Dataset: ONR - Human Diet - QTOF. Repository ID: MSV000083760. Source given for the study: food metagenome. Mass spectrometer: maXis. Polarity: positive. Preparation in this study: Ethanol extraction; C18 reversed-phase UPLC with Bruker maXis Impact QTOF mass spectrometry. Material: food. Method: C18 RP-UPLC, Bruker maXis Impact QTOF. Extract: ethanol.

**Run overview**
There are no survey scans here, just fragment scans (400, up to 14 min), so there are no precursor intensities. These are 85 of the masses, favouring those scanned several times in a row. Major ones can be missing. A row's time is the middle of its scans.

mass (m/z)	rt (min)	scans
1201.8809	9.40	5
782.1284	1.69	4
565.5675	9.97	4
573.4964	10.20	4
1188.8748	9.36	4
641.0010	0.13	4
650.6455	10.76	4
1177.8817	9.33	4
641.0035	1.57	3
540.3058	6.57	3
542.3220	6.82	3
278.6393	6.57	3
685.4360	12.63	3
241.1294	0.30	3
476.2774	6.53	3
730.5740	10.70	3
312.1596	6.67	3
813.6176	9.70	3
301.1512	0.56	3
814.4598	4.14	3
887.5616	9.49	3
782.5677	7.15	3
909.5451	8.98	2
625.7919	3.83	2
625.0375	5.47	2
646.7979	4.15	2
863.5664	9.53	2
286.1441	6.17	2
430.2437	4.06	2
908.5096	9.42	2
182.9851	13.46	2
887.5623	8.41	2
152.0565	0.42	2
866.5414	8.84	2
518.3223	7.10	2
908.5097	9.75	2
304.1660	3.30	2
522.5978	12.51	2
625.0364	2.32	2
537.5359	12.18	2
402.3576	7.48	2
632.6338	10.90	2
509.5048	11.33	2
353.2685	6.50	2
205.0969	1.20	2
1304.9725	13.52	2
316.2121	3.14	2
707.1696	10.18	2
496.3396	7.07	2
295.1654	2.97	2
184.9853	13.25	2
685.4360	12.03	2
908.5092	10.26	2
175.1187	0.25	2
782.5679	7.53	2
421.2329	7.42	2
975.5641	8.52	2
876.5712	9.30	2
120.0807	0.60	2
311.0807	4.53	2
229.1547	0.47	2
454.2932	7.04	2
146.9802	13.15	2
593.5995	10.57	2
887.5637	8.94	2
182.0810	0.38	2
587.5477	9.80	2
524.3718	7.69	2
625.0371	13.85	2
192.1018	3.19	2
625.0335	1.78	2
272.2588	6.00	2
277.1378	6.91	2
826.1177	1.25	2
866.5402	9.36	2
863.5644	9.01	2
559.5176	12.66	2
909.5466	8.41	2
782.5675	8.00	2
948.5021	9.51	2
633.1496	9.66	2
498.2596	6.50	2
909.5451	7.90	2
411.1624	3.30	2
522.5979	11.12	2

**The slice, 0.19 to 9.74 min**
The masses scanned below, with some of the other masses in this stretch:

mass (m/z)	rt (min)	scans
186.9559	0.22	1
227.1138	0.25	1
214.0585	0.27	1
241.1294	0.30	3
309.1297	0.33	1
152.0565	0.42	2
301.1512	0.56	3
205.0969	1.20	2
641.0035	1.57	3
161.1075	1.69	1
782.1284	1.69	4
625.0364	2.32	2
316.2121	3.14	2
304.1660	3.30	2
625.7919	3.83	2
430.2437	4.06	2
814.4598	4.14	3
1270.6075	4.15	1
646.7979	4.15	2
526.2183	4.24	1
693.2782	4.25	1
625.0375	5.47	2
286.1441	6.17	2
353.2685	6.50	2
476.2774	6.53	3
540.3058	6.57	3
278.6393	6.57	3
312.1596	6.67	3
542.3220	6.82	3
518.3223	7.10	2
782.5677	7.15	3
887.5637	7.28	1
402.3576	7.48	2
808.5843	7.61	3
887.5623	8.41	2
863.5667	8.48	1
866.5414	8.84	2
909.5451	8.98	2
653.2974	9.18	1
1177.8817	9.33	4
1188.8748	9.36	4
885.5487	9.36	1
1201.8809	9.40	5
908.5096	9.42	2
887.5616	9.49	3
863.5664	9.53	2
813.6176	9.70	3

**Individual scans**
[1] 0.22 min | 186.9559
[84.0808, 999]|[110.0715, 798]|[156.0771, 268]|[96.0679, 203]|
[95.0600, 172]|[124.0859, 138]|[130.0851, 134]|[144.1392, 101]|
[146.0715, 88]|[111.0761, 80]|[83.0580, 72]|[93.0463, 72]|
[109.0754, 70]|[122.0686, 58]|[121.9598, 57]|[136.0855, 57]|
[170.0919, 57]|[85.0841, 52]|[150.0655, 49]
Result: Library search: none. Formula: undetermined.

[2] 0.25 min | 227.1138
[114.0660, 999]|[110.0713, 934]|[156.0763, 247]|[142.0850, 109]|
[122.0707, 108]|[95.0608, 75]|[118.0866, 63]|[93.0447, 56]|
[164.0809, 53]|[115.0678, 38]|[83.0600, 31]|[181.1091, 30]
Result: Likely Carnosine, NCCC(=O)NC(Cc1cnc[nH]1)C(=O)O (C9H14N4O3, [M+H]+). Likely class: Peptidomimetics.
Peak assignments: 164.0809 C8H10N3O+ (CH5NO2 lost) | 156.0763 C6H10N3O2+ from *NC(Cc1cnc[nH]1)C(=O)O | 122.0707 C6H8N3+ | 118.0866 C5H12NO2+ | 114.0660 C4H8N3O+ | 110.0713 C5H8N3+ histidine immonium | 95.0608 C5H7N2+ | 93.0447 C5H5N2+
Structure candidates for C9H14N4O3 [M+H]+, most likely first: Carnosine, NCCC(=O)NC(Cc1cnc[nH]1)C(=O)O (0.87) | something else (0.13)

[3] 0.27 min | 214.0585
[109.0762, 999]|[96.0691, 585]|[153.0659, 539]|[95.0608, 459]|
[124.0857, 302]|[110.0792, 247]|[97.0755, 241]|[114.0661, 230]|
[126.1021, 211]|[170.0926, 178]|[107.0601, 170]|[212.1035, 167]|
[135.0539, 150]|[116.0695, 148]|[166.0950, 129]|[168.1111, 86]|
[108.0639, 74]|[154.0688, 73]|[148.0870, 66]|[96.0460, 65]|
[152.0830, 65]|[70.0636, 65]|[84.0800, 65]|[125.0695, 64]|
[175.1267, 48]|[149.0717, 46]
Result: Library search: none. Formula: undetermined. Small ions: 153.0659 C7H9N2O2+, 114.0661 C4H8N3O+, 107.0601 C6H7N2+, 95.0608 C5H7N2+.

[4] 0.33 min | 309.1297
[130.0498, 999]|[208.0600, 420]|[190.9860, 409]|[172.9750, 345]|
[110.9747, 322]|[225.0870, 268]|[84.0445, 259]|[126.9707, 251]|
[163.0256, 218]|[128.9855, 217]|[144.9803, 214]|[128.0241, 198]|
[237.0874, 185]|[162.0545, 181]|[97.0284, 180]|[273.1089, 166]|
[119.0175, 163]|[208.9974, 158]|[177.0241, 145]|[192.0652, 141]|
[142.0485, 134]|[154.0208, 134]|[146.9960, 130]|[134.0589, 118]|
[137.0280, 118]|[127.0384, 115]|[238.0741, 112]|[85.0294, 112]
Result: Best ion formula, uncertain: C11H21N2O8+. This spectrum alone may not be enough to confirm it.

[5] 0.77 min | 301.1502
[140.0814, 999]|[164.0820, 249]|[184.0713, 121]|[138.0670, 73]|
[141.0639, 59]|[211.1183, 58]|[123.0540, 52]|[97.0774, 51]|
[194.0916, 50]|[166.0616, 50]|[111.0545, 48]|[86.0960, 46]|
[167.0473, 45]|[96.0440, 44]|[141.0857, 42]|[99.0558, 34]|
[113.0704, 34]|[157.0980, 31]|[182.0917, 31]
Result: Best ion formula, uncertain: C12H21N4O5+.
Peak assignments: 211.1183 C9H15N4O2+ (C3H6O3 lost) | 194.0916 C9H12N3O2+ | 184.0713 C7H10N3O3+ | 166.0616 C7H8N3O2+ | 164.0820 C8H10N3O+ | 140.0814 C6H10N3O+ | 138.0670 C6H8N3O+ | 111.0545 C5H7N2O+ | 96.0440 C5H6NO+ | 86.0960 C5H12N+

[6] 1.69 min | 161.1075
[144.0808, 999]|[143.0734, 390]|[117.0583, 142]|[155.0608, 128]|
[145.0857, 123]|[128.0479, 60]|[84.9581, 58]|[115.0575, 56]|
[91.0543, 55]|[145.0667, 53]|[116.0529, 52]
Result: Likely Tryptamine, NCCc1c[nH]c2ccccc12 (C10H12N2, [M+H]+). Likely class: Indoles and derivatives.
Peak assignments: 144.0808 C10H10N+ (NH3 lost) | 143.0734 C10H9N+• | 117.0583 C8H7N+• | 91.0543 C7H7+ (C3H6N2 lost)
Structure candidates for C10H12N2 [M+H]+, most likely first: Tryptamine, NCCc1c[nH]c2ccccc12 (0.80) | something else (0.20)

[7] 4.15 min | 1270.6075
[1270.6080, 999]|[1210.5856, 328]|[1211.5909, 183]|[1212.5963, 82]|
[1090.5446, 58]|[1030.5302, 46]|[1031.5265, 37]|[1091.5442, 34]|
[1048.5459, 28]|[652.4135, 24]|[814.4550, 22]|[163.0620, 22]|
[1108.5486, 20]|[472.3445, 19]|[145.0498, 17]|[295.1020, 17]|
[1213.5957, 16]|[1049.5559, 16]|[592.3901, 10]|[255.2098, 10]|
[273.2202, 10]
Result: Likely formula C58H95NO29 ([M+H]+, ion C58H96NO29+). Likely class: Steroids and steroid derivatives.
Peak assignments: 1270.6080 C58H96NO29+ precursor | 1211.5909 C56H93NO27+• | 1210.5856 C56H92NO27+ (C2H4O2 lost) | 1090.5446 C52H84NO23+ | 1031.5265 C47H83O24+ | 1030.5302 C43H84NO26+ | 295.1020 C11H19O9+ | 145.0498 C6H9O4+
Structure candidates for C58H95NO29 [M+H]+, most likely first: Esculeoside A, CC(=O)OC1CC(COC2OC(CO)C(O)C(O)C2O)CNC12OC1CC3C4CCC5CC(OC6OC(CO)C(OC7OC(CO)C(O)C(OC8OCC(O)C(O)C8O)C7OC7OC(CO)C(O)C(O)C7O)C(O)C6O)CCC5(C)C4CCC3(C)C1C2C (0.47) | CC(=O)OC1C(OC2OC(CO)C(O)C(O)C2O)C(C)CNC12OC1CC3C4CCC5CC(OC6OC(CO)C(OC7OC(CO)C(O)C(OC8OCC(O)C(O)C8O)C7OC7OC(CO)C(O)C(O)C7O)C(O)C6O)CCC5(C)C4CCC3(C)C1C2C (0.09) | CC(=O)OC1CC(COC2OC(CO)C(O)C(O)C2O)CNC12OC1CC3C4CCC5CC(OC6OC(CO)C(OC7OC(CO)C(OC8OCC(O)C(O)C8O)C(O)C7OC7OC(CO)C(O)C(O)C7O)C(O)C6O)CCC5(C)C4CCC3(C)C1C2C (0.09) | CC(=O)OC1CC(COC2OC(CO)C(O)C(O)C2O)CNC12OC1CC3C4CCC5CC(OC6OC(CO)C(OC7OC(CO)C(O)C(O)C7OC7OC(CO)C(O)C(OC8OCC(O)C(O)C8O)C7O)C(O)C6O)CCC5(C)C4CCC3(C)C1C2C (0.06) | something else (0.29)

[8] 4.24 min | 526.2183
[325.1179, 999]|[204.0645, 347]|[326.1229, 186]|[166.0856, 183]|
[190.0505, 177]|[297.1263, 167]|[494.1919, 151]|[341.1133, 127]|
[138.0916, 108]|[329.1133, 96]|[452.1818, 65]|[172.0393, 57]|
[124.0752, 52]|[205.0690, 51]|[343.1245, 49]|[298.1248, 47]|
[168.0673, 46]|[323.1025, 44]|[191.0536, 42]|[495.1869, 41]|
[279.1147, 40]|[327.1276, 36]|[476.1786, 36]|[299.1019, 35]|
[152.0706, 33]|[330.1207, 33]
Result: Likely formula C27H31N3O8 ([M+H]+, ion C27H32N3O8+). Likely class: Tetrapyrroles and derivatives.
Peak assignments: 494.1919 C26H28N3O7+ (CH4O lost) | 452.1818 C24H26N3O6+ (C3H6O2 lost) | 341.1133 C18H17N2O5+ | 329.1133 C17H17N2O5+ | 325.1179 C18H17N2O4+ | 323.1025 C18H15N2O4+ | 298.1248 C9H20N3O8+ | 204.0645 C11H10NO3+ | 190.0505 C10H8NO3+ | 172.0393 C10H6NO2+ | 166.0856 C9H12NO2+ | 138.0916 C8H12NO+ | 124.0752 C7H10NO+

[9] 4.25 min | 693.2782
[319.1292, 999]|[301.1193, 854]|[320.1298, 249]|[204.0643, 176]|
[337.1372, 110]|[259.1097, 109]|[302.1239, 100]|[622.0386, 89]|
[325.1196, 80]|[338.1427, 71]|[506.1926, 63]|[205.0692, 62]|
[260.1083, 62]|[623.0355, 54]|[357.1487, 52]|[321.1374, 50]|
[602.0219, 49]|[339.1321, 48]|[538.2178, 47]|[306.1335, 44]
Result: Likely formula C35H40N4O11 ([M+H]+, ion C35H41N4O11+). Likely class: Tetrapyrroles and derivatives.
Peak assignments: 538.2178 C28H32N3O8+ | 506.1926 C27H28N3O7+ | 357.1487 C24H21O3+ | 321.1374 C23H17N2+ | 319.1292 C16H19N2O5+ | 306.1335 C16H20NO5+ | 301.1193 C16H17N2O4+ | 260.1083 C6H18N3O8+ | 259.1097 C17H13N3+• | 204.0643 C9H8N4O2+•
Structure candidates for C35H40N4O11 [M+H]+, most likely first: COC(=O)C1C(=O)c2c([nH]c(Cc3[nH]c(C=O)c(C)c3CCO)c2C)C1c1[nH]c(C=C2NC(=O)C(C(O)CO)=C2CO)c(C)c1CCC(=O)O (in silico) (0.11) | something else (0.89)

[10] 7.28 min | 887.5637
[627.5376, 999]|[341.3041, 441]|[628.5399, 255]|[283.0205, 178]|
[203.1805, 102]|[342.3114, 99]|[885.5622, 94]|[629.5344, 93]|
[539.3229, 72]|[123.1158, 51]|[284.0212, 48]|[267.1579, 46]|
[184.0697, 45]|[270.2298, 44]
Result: Ion formula C47H84O13P+; adduct and structure open.

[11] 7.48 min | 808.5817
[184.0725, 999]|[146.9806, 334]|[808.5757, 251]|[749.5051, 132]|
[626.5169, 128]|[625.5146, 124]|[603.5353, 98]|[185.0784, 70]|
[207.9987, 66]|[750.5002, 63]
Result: Ion formula C44H84NNaO8P+; adduct and structure open. Likely class: Glycerophospholipids. A better scan would help confirm this.
Peak assignments: 808.5757 C44H84NNaO8P+ precursor | 603.5353 C39H71O4+ | 207.9987 C3H8NNaO6P+

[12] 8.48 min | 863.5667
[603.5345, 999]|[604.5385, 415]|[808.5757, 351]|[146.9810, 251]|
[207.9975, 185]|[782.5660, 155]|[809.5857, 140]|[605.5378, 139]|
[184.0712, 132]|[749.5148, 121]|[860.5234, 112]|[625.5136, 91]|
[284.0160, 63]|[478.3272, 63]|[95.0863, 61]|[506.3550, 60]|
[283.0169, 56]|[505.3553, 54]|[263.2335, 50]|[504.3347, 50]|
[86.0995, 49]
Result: Best ion formula, uncertain: C45H84O13P+. Another ion of the same compound would help confirm this.

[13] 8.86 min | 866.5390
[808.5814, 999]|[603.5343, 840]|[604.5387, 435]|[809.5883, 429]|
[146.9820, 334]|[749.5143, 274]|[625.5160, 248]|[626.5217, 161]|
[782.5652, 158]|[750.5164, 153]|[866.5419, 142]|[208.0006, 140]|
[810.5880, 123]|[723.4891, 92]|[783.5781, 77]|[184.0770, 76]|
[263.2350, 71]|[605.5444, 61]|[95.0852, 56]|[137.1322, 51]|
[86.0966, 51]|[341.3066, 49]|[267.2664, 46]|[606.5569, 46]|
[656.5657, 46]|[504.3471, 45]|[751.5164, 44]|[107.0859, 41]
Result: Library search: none. Formula: undetermined. Small ions: 137.1322 C10H17+, 95.0852 C7H11+, 86.0966 C5H12N+.

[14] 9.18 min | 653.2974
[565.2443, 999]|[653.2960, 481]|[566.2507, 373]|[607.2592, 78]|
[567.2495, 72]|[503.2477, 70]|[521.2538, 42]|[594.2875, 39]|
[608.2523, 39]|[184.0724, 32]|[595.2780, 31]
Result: Best ion formula, uncertain: C37H41N4O7+. This spectrum alone may not be enough to confirm it.
Peak assignments: 653.2960 C37H41N4O7+ precursor | 565.2443 C33H33N4O5+ (C4H8O2 lost)

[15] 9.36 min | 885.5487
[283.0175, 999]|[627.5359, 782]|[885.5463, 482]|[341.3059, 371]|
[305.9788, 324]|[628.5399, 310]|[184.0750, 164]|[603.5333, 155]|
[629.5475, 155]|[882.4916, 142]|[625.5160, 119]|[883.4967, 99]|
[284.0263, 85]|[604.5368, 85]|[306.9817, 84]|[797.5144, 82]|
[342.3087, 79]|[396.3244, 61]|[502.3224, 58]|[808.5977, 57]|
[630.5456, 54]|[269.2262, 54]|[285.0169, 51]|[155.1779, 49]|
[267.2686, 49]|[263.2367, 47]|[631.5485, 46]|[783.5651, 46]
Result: Ion formula C45H83NaO13P+; adduct and structure open. Likely class: Glycerophospholipids.
Peak assignments: 885.5463 C45H83NaO13P+ precursor | 631.5485 C37H75O7+ | 629.5475 C39H74NaO4+ | 627.5359 C41H71O4+ | 341.3059 C21H41O3+ | 269.2262 C20H29+ | 267.2686 C18H35O+ | 263.2367 C18H31O+

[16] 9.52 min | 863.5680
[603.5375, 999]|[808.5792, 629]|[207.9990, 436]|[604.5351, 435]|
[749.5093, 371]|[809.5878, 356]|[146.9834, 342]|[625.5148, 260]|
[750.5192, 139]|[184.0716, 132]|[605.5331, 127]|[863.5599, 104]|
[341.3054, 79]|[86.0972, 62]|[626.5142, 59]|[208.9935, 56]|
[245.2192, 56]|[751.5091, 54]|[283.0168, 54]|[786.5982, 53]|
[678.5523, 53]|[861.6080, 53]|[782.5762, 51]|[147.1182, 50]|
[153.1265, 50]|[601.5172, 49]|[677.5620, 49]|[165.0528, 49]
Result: Best ion formula, uncertain: C45H84O13P+. Another ion of the same compound would help confirm this.

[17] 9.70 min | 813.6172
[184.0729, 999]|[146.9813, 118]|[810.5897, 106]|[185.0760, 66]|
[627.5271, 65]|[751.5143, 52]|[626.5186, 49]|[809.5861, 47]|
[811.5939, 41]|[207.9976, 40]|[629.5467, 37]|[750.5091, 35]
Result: A weak lead: PC 38:3, C46H86NO8P, [M+H]+. The selected precursor is its M+1 isotope peak.

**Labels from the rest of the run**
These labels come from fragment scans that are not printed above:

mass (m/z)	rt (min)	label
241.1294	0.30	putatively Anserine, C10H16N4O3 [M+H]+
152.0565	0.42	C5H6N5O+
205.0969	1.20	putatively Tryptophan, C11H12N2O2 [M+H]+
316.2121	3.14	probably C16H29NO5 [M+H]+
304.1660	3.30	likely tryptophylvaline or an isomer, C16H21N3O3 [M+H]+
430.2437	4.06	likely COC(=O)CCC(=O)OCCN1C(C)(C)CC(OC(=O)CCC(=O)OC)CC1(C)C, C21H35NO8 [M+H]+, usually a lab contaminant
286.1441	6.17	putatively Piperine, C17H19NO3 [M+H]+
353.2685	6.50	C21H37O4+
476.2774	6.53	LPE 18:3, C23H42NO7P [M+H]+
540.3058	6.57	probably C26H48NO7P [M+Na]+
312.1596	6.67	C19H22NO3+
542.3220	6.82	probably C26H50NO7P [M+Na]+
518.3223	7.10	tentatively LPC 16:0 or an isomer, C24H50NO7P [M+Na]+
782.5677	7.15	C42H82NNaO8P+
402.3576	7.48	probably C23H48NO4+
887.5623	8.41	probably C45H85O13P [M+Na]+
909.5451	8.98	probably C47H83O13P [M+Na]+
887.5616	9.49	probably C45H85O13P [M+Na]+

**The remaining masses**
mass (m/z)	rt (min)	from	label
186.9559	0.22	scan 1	unassigned
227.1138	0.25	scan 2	likely Carnosine, C9H14N4O3 [M+H]+
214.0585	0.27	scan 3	unassigned
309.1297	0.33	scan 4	tentatively C11H21N2O8+
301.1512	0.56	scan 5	tentatively C12H21N4O5+
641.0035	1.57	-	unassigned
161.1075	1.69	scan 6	likely Tryptamine, C10H12N2 [M+H]+
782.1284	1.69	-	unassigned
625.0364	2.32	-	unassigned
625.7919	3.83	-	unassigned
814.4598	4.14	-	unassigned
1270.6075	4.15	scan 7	probably C58H95NO29 [M+H]+
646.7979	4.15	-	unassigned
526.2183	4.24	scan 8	probably C27H31N3O8 [M+H]+
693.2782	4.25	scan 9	probably C35H40N4O11 [M+H]+
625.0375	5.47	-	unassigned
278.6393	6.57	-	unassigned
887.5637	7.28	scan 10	probably C47H84O13P+
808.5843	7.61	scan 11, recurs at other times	probably C44H84NNaO8P+ (perhaps background, or a peak's tail)
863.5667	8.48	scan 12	tentatively C45H84O13P+
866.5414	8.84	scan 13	unassigned
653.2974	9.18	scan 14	tentatively C37H41N4O7+
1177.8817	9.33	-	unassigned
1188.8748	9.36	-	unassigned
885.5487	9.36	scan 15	C45H83NaO13P+
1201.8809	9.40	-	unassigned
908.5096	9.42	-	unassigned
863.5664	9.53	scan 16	tentatively C45H84O13P+
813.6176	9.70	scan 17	perhaps an isotope peak of C46H87NO8P+